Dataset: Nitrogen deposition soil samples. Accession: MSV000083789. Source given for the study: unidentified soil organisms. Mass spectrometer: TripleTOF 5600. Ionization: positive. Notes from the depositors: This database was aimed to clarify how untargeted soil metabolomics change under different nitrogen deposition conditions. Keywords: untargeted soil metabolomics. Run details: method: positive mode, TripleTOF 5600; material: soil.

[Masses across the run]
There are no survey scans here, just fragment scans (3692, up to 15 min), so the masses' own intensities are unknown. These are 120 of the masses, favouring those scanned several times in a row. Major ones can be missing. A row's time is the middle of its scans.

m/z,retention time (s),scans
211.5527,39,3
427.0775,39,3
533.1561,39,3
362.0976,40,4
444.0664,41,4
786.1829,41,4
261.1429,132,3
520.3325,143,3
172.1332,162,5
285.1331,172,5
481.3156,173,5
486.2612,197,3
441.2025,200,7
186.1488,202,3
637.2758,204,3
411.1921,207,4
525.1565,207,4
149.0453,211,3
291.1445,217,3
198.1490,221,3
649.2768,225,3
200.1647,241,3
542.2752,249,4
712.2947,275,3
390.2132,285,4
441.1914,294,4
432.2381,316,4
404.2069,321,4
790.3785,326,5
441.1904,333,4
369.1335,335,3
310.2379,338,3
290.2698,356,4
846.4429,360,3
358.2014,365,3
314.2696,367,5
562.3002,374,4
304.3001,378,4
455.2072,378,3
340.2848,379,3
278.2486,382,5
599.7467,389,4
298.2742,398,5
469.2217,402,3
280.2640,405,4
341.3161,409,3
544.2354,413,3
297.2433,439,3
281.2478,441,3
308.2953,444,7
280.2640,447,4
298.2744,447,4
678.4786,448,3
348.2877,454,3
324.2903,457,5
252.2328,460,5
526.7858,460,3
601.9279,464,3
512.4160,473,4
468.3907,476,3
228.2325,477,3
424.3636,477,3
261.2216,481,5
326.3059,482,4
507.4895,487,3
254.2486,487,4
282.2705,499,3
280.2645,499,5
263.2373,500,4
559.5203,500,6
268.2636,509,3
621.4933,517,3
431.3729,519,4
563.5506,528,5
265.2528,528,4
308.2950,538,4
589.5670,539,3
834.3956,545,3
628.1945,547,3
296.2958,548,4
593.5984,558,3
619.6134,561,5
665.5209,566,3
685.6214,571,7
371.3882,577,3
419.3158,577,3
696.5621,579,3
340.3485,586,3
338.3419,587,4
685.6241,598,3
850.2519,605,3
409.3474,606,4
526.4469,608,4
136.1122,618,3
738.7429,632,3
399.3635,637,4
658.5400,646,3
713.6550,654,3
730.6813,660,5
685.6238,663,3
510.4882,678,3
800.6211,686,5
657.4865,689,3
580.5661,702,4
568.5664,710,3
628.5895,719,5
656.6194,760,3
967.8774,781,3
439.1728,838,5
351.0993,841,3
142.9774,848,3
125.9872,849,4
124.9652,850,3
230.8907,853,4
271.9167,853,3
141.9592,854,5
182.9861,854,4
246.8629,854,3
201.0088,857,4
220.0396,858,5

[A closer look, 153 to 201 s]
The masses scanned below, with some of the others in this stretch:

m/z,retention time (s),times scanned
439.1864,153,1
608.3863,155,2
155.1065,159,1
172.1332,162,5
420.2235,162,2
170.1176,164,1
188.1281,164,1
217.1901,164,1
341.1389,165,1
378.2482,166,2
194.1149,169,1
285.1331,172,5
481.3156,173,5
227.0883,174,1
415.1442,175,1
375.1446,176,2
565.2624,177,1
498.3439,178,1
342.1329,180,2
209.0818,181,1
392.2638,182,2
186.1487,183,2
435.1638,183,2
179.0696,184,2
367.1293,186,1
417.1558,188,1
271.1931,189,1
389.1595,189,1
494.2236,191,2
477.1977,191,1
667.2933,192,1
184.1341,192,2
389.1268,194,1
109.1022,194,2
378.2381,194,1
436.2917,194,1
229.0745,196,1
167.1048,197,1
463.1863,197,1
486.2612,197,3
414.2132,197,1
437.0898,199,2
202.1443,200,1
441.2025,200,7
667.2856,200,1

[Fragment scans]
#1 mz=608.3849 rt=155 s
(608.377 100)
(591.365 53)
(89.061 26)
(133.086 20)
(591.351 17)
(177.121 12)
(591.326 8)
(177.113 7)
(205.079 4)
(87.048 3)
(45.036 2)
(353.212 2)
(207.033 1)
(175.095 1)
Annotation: Level 4: C26H58NO14+.
Annotated peaks: 591.365 C26H55O14+ | 177.113 C8H17O4+ | 133.086 C6H13O3+ | 89.061 C4H9O2+

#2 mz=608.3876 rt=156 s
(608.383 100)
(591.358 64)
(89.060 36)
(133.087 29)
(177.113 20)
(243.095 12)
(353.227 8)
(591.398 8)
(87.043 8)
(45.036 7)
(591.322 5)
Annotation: [M+NH4]+ of C26H54O14, probably HO-PEG13-OH, OCCOCCOCCOCCOCCOCCOCCOCCOCCOCCOCCOCCOCCO. Class: Organooxygen compounds.
Structure candidates for C26H54O14 [M+NH4]+, most likely first: HO-PEG13-OH, OCCOCCOCCOCCOCCOCCOCCOCCOCCOCCOCCOCCOCCO: 72% | other: 28%
Annotated peaks: 608.383 precursor | 591.358 C26H55O14+ | 177.113 C8H17O4+ (piece *CCOCCOCCOCCO) | 133.087 C6H13O3+ (piece *CCOCCOCCO) | 89.060 C4H9O2+ (piece *CCOCCO) | 87.043 C4H7O2+

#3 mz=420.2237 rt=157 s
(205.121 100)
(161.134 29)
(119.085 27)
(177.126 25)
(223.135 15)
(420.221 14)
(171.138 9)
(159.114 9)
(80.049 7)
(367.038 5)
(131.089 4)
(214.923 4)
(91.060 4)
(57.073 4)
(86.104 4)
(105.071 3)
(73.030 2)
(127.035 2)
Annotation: Ion C19H34NO9+, likely [M+NH4]+ of C19H30O9; structure open.
Annotated peaks: 420.221 precursor | 223.135 C13H19O3+ | 205.121 C13H17O2+ | 171.138 C10H19O2+ | 161.134 C12H17+ | 119.085 C9H11+

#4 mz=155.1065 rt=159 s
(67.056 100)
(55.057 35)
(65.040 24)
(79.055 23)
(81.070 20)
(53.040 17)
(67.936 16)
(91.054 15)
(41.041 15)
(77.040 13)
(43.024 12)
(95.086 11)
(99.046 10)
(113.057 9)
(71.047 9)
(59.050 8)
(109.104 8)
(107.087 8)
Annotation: Ion C9H15O2+, likely [M+H]+ of C9H14O2; structure open.
Annotated peaks: 107.087 C8H11+ | 99.046 C5H7O2+ | 95.086 C7H11+ | 91.054 C7H7+ | 81.070 C6H9+ | 79.055 C6H7+ | 77.040 C6H5+ | 67.056 C5H7+ | 65.040 C5H5+ | 59.050 C3H7O+

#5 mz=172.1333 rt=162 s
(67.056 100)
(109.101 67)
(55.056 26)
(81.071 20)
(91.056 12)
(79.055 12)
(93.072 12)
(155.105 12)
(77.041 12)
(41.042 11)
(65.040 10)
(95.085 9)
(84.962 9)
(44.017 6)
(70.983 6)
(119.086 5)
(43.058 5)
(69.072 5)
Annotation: Comes out with scan 4, and together they fit one molecule, C9H14O2, as [M+H]+ there and [M+NH4]+ here. The ion is then C9H18NO2+.

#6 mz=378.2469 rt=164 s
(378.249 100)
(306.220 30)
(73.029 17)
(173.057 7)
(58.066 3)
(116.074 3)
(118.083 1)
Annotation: Ion formula probably C18H36NO7+. This scan alone may not settle the call.

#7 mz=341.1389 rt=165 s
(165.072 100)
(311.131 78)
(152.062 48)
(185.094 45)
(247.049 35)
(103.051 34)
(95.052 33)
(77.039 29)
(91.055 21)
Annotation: Neutral losses: CH2O to 311.131. By mass alone: 91.055 C7H7+, 77.039 C6H5+. Often a marker: 91.055 (benzyl or tropylium); isomers are possible.

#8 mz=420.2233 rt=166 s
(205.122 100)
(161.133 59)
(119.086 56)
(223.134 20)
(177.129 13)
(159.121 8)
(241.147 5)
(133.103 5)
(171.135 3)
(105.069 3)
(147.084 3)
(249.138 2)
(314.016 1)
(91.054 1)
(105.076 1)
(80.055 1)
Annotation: Ion C19H34NO9+, likely [M+NH4]+ of C19H30O9; structure open.
Annotated peaks: 223.134 C13H19O3+ | 205.122 C13H17O2+ | 177.129 C12H17O+ | 161.133 C12H17+ | 133.103 C10H13+ | 119.086 C9H11+

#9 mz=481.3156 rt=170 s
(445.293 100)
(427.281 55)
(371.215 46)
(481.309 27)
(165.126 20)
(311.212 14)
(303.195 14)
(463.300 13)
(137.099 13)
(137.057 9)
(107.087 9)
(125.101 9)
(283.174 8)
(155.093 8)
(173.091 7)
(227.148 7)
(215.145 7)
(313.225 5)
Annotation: The ion is C27H45O7+. This scan alone may not settle the call.

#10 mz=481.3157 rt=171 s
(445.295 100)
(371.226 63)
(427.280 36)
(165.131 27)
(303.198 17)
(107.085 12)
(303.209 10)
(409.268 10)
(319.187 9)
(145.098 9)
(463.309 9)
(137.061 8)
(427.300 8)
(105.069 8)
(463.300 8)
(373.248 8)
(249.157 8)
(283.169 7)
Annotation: [M+H]+ of C27H44O7, probably Ecdysterone, CC(C)(O)CCC(O)C(C)(O)C1CCC2(O)C3=CC(=O)C4CC(O)C(O)CC4(C)C3CCC12C. Class: Steroids and steroid derivatives. This scan alone may not settle the call.
Structure candidates for C27H44O7 [M+H]+, most likely first: Ecdysterone, CC(C)(O)CCC(O)C(C)(O)C1CCC2(O)C3=CC(=O)C4CC(O)C(O)CC4(C)C3CCC12C: 72% | CC(C)(O)CCC(O)C(C)(O)C1CCC(=O)C23CC(=O)C4CC(O)C(O)CC4(C)C2CCC13C: 3% | other: 25%
Annotated peaks: 463.309 C27H43O6+ | 445.295 C27H41O5+ | 303.198 C19H27O3+ | 137.061 C8H9O2+ | 107.085 C8H11+

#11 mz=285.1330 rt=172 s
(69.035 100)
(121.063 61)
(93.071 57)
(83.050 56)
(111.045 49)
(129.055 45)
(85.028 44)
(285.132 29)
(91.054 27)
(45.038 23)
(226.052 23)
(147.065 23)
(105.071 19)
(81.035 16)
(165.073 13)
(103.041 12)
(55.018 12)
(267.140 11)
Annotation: Ion C14H21O6+, likely [M+H]+ of C14H20O6; structure open.
Structure candidates for C14H20O6 [M+H]+, most likely first: Cc1ccc(C2OCC(O)C(C(O)C(O)CO)O2)cc1: 11% | Cc1ccc(C2OC(CO)C(O)C(C(O)CO)O2)cc1: 9% | OCC(O)C1OCc2ccccc2COC1C(O)CO: 6% | other: 74%
Annotated peaks: 285.132 precursor | 147.065 C6H11O4+ | 129.055 C6H9O3+ | 111.045 C6H7O2+ | 105.071 C8H9+ | 93.071 C7H9+ | 91.054 C7H7+ | 85.028 C4H5O2+ | 83.050 C5H7O+ | 81.035 C5H5O+ | 69.035 C4H5O+ | 55.018 C3H3O+

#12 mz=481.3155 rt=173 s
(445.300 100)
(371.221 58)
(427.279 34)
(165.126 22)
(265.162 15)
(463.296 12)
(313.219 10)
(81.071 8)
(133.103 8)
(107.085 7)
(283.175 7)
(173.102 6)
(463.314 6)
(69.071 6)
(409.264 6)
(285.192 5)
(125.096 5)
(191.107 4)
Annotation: The ion is C27H45O7+. Another ion of the same compound would help confirm this.

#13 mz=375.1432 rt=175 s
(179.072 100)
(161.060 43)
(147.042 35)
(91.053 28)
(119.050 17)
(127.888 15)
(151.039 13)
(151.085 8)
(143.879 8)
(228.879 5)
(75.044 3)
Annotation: Ion C20H23O7+, likely [M+H]+ of C20H22O7; structure open.
Annotated peaks: 179.072 C10H11O3+ | 161.060 C10H9O2+ | 151.039 C8H7O3+ | 119.050 C8H7O+

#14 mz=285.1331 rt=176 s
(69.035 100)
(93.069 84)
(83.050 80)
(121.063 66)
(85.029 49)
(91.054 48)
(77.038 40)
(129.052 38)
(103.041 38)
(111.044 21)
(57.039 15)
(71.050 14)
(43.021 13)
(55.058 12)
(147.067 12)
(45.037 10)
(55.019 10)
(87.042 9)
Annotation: Ion C14H21O6+, likely [M+H]+ of C14H20O6; structure open.
Annotated peaks: 147.067 C6H11O4+ | 111.044 C6H7O2+ | 103.041 C4H7O3+ | 93.069 C7H9+ | 91.054 C7H7+ | 85.029 C4H5O2+ | 83.050 C5H7O+ | 77.038 C6H5+ | 71.050 C4H7O+ | 55.019 C3H3O+

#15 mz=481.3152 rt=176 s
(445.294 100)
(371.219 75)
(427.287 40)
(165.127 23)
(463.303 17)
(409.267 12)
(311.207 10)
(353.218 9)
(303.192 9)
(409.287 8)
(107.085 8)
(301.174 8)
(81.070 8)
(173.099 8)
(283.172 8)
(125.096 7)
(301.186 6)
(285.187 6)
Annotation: The ion is C27H45O7+. Another ion of the same compound would help confirm this.
Annotated peaks: 463.303 C27H43O6+ | 445.294 C27H41O5+ | 427.287 C27H39O4+ | 311.207 C14H31O7+ | 165.127 C11H17O+ | 125.096 C8H13O+ | 107.085 C8H11+ | 81.070 C6H9+

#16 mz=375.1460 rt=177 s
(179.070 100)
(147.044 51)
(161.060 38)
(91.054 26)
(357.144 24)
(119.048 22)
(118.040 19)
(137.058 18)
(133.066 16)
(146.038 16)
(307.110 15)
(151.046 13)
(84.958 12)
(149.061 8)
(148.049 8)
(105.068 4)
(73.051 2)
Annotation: Ion C20H23O7+, likely [M+H]+ of C20H22O7; structure open.
Structure candidates for C20H22O7 [M+H]+, most likely first: Erythro-Guaiacylglycerol-beta-coniferyl aldehyde ether, COc1cc(C(O)C(CO)Oc2ccc(C=CC=O)cc2OC)ccc1O: 21% | COc1cc(C(O)C(O)COc2ccc(C=CC=O)cc2OC)ccc1O: 12% | other: 67%
Annotated peaks: 179.070 C10H11O3+ | 161.060 C10H9O2+ | 149.061 C9H9O2+ | 147.044 C9H7O2+ | 133.066 C9H9O+ | 119.048 C8H7O+ | 91.054 C7H7+

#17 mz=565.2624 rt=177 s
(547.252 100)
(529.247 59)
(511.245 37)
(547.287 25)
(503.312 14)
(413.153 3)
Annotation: Neutral losses: H2O to 547.252.

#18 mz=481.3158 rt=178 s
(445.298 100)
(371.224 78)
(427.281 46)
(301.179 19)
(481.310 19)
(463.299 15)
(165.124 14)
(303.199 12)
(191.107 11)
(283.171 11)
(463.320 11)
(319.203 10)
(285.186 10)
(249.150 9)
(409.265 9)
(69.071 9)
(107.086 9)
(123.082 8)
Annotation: The ion is C27H45O7+. Another ion of the same compound would help confirm this.

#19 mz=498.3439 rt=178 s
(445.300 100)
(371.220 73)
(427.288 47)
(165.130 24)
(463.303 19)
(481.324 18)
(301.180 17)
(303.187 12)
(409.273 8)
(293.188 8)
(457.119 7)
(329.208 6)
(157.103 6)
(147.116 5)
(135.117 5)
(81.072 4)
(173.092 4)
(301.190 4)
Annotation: Elutes with scan 10, and together they fit one molecule, C27H44O7, as [M+H]+ there and [M+NH4]+ here. The ion is then C27H48NO7+.
Structure candidates for C27H44O7 [M+NH4]+, most likely first: Ecdysterone, CC(C)(O)CCC(O)C(C)(O)C1CCC2(O)C3=CC(=O)C4CC(O)C(O)CC4(C)C3CCC12C: 11% | Pterosterone, CC(C)C(O)CC(O)C(C)(O)C1CCC2(O)C3=CC(=O)C4CC(O)C(O)CC4(C)C3CCC12C: 4% | other: 85%
Annotated peaks: 463.303 C27H43O6+ | 445.300 C27H41O5+ | 427.288 C27H39O4+ | 409.273 C27H37O3+ | 147.116 C11H15+ | 135.117 C10H15+

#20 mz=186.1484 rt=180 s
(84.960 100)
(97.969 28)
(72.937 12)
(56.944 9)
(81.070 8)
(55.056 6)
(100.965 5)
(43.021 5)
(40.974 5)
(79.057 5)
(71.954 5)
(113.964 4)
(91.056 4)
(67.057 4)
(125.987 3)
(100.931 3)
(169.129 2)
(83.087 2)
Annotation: Ion formula probably C10H20NO2+. Another ion of the same compound would help confirm this. Much of the strong signal is not assigned to this ion.

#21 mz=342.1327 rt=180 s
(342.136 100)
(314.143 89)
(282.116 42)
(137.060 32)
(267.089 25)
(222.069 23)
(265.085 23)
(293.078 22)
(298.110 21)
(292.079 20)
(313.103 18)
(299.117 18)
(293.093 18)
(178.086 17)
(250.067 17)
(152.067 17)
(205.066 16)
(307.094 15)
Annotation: Neutral losses: H2O + NH3 to 307.094.

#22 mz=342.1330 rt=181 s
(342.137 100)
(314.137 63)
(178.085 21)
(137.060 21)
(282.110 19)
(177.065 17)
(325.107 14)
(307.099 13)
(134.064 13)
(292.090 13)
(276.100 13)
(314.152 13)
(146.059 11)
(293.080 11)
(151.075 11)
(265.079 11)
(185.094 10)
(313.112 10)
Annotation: Ion formula probably C19H20NO5+.

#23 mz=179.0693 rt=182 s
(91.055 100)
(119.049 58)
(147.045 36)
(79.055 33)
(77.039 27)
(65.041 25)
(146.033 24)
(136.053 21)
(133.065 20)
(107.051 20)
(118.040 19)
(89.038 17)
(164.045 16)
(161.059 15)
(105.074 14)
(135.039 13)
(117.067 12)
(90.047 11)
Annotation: Ion C10H11O3+, likely [M+H]+ of C10H10O3; structure open.
Structure candidates for C10H10O3 [M+H]+, most likely first: Coniferyl aldehyde, COc1cc(C=CC=O)ccc1O: 12% | 3-(3-hydroxy-4-methoxyphenyl)prop-2-enal, COc1ccc(C=CC=O)cc1O: 8% | 7-methoxy-2H-chromen-8-ol, COc1ccc2c(c1O)OCC=C2: 3% | other: 77%
Annotated peaks: 161.059 C10H9O2+ | 147.045 C9H7O2+ | 133.065 C9H9O+ | 119.049 C8H7O+ | 107.051 C7H7O+ | 91.055 C7H7+ | 89.038 C7H5+ | 79.055 C6H7+ | 77.039 C6H5+

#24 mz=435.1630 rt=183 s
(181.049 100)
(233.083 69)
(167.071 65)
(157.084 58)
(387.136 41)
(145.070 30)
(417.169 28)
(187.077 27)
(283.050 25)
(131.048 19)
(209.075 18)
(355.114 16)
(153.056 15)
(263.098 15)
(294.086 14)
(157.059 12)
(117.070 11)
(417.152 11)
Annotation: Ion formula probably C22H27O9+. This scan alone may not settle the call.
Structure candidates for C22H26O9 [M+H]+, most likely first: Ciwujiatone, COc1cc(C(=O)C2COC(c3cc(OC)c(O)c(OC)c3)C2CO)cc(OC)c1O: 24% | other: 76%
Annotated peaks: 417.152 C22H25O8+ | 233.083 C13H13O4+ | 187.077 C12H11O2+ | 181.049 C9H9O4+ | 167.071 C9H11O3+ | 153.056 C8H9O3+ | 131.048 C9H7O+ | 117.070 C9H9+

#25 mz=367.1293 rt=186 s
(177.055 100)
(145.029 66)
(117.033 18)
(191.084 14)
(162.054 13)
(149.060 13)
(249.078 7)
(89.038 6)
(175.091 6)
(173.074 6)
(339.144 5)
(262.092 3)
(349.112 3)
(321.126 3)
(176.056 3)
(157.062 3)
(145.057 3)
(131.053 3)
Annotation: Ion formula probably C20H19N2O5+.
Structure candidates for C20H18N2O5 [M+H]+, most likely first: COc1cc(C=CC(=O)NCC(=O)c2c[nH]c3ccc(O)cc23)ccc1O: 12% | COc1cc(C=CC(=O)OC(C)c2nc3ccccc3c(=O)[nH]2)ccc1O: 4% | other: 84%
Annotated peaks: 249.078 C13H13O5+ | 177.055 C10H9O3+ | 149.060 C9H9O2+ | 145.029 C9H5O2+ | 117.033 C8H5O+ | 89.038 C7H5+

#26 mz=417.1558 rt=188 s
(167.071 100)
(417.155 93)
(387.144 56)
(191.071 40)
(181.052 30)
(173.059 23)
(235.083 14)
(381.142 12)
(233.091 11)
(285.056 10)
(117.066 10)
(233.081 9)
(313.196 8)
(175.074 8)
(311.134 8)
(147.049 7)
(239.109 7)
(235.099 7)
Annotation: The ion is C22H25O8+. Class: Furanoid lignans.
Annotated peaks: 417.155 precursor | 387.144 C21H23O7+ | 239.109 C16H15O2+ | 235.099 C13H15O4+ | 235.083 C9H15O7+ | 233.081 C13H13O4+ | 191.071 C11H11O3+ | 173.059 C11H9O2+ | 167.071 C9H11O3+

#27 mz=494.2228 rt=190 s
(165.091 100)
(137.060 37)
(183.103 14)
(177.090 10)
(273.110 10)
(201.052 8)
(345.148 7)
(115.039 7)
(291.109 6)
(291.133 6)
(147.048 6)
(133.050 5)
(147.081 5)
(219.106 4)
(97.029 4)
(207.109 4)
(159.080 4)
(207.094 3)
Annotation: Ion C21H36NO12+, likely [M+NH4]+ of C21H32O12; structure open.
Annotated peaks: 291.109 C12H19O8+ | 183.103 C10H15O3+ | 165.091 C10H13O2+ | 147.081 C10H11O+ | 137.060 C8H9O2+ | 133.050 C5H9O4+ | 115.039 C5H7O3+ | 97.029 C5H5O2+

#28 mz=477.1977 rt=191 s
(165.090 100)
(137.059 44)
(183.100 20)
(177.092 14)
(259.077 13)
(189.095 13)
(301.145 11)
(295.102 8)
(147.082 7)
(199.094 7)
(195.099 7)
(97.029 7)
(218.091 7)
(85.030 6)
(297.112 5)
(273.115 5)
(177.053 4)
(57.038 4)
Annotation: Comes out with scan 27, and together they fit one molecule, C21H32O12, as [M+NH4]+ there and [M+H]+ here. That would make the ion C21H33O12+.
Annotated peaks: 301.145 C18H21O4+ | 297.112 C18H17O4+ | 295.102 C11H19O9+ | 259.077 C18H11O2+ | 177.092 C11H13O2+ | 165.090 C10H13O2+ | 147.082 C10H11O+ | 137.059 C8H9O2+ | 97.029 C5H5O2+ | 85.030 C4H5O2+

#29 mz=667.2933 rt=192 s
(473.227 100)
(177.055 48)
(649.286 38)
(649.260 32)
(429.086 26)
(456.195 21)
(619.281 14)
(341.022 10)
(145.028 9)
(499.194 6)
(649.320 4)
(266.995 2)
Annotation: Neutral losses: H2O to 649.286. Tentative formulas, best first: C28H47N2O16+, score 0.20.

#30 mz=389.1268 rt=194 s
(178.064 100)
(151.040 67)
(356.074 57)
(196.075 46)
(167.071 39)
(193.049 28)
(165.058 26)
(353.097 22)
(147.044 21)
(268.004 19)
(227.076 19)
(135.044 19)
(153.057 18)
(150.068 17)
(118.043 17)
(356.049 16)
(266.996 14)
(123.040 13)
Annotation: Neutral losses: C6H10O5 to 227.076. Tentative formulas, best first: C18H21N4O4S+, score 0.26.

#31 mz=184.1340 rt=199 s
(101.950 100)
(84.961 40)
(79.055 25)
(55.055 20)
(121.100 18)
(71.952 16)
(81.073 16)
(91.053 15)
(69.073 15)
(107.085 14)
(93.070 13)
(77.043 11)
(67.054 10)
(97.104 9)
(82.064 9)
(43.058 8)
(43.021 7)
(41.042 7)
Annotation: The ion is C10H18NO2+. Much of the strong signal is not assigned to this ion.

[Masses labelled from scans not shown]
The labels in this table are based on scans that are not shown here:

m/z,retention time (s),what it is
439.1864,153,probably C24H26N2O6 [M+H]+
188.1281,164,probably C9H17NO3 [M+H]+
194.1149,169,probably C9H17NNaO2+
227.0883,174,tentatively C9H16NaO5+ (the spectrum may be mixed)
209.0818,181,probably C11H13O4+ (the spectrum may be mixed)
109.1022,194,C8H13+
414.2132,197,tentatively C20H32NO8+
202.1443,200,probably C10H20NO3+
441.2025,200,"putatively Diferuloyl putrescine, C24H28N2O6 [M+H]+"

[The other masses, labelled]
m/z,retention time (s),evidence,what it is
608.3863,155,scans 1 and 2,"likely HO-PEG13-OH, C26H54O14 [M+NH4]+, usually a lab contaminant"
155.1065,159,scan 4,probably C9H14O2 [M+H]+
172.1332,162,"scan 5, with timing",probably [M+NH4]+ of the molecule that gives 155.1065 (C9H14O2)
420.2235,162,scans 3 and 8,probably C19H30O9 [M+NH4]+
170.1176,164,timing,probably [M+H-H2O]+ of the molecule that gives 188.1281 (C9H17NO3)
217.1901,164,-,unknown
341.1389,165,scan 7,unknown
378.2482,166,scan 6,tentatively C18H36NO7+
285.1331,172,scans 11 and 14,probably C14H20O6 [M+H]+
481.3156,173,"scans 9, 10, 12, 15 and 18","likely Ecdysterone, C27H44O7 [M+H]+"
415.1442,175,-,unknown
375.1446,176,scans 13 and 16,probably C20H22O7 [M+H]+
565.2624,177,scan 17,unknown
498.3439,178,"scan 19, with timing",probably [M+NH4]+ of the molecule that gives 481.3156 (likely Ecdysterone)
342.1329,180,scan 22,tentatively C19H20NO5+
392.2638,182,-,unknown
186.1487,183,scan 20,tentatively C10H20NO2+ (the spectrum may be mixed)
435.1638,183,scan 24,tentatively C22H27O9+
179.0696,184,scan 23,probably C10H10O3 [M+H]+
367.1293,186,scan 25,tentatively C20H19N2O5+
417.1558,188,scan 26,C22H25O8+
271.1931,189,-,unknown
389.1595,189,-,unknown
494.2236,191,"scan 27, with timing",probably [M+NH4]+ of the molecule that gives 477.1977 (C21H32O12)
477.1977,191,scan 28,probably C21H32O12 [M+H]+
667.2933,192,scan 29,unknown
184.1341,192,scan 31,probably C10H18NO2+ (the spectrum may be mixed)
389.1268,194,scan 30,unknown
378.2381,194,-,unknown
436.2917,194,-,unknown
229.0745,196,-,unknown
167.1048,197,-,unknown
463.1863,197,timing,probably [M+Na]+ of the molecule that gives 441.2025 (putatively Diferuloyl putrescine)
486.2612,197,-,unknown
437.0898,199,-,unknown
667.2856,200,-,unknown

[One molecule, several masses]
- At 159 s, 2 masses probably come from one molecule, C9H14O2: 155.1065 [M+H]+ and 172.1332 [M+NH4]+.
- At 164 s, 2 masses probably come from one molecule, C9H17NO3: 188.1281 [M+H]+ and 170.1176 [M+H-H2O]+.
- At 173 s, 2 masses probably come from one molecule, likely Ecdysterone (C27H44O7): 481.3156 [M+H]+ and 498.3439 [M+NH4]+.
- At 191 s, 2 masses probably come from one molecule, C21H32O12: 477.1977 [M+H]+ and 494.2236 [M+NH4]+.
- At 200 s, 2 masses probably come from one molecule, putatively Diferuloyl putrescine (C24H28N2O6): 441.2025 [M+H]+ and 463.1863 [M+Na]+.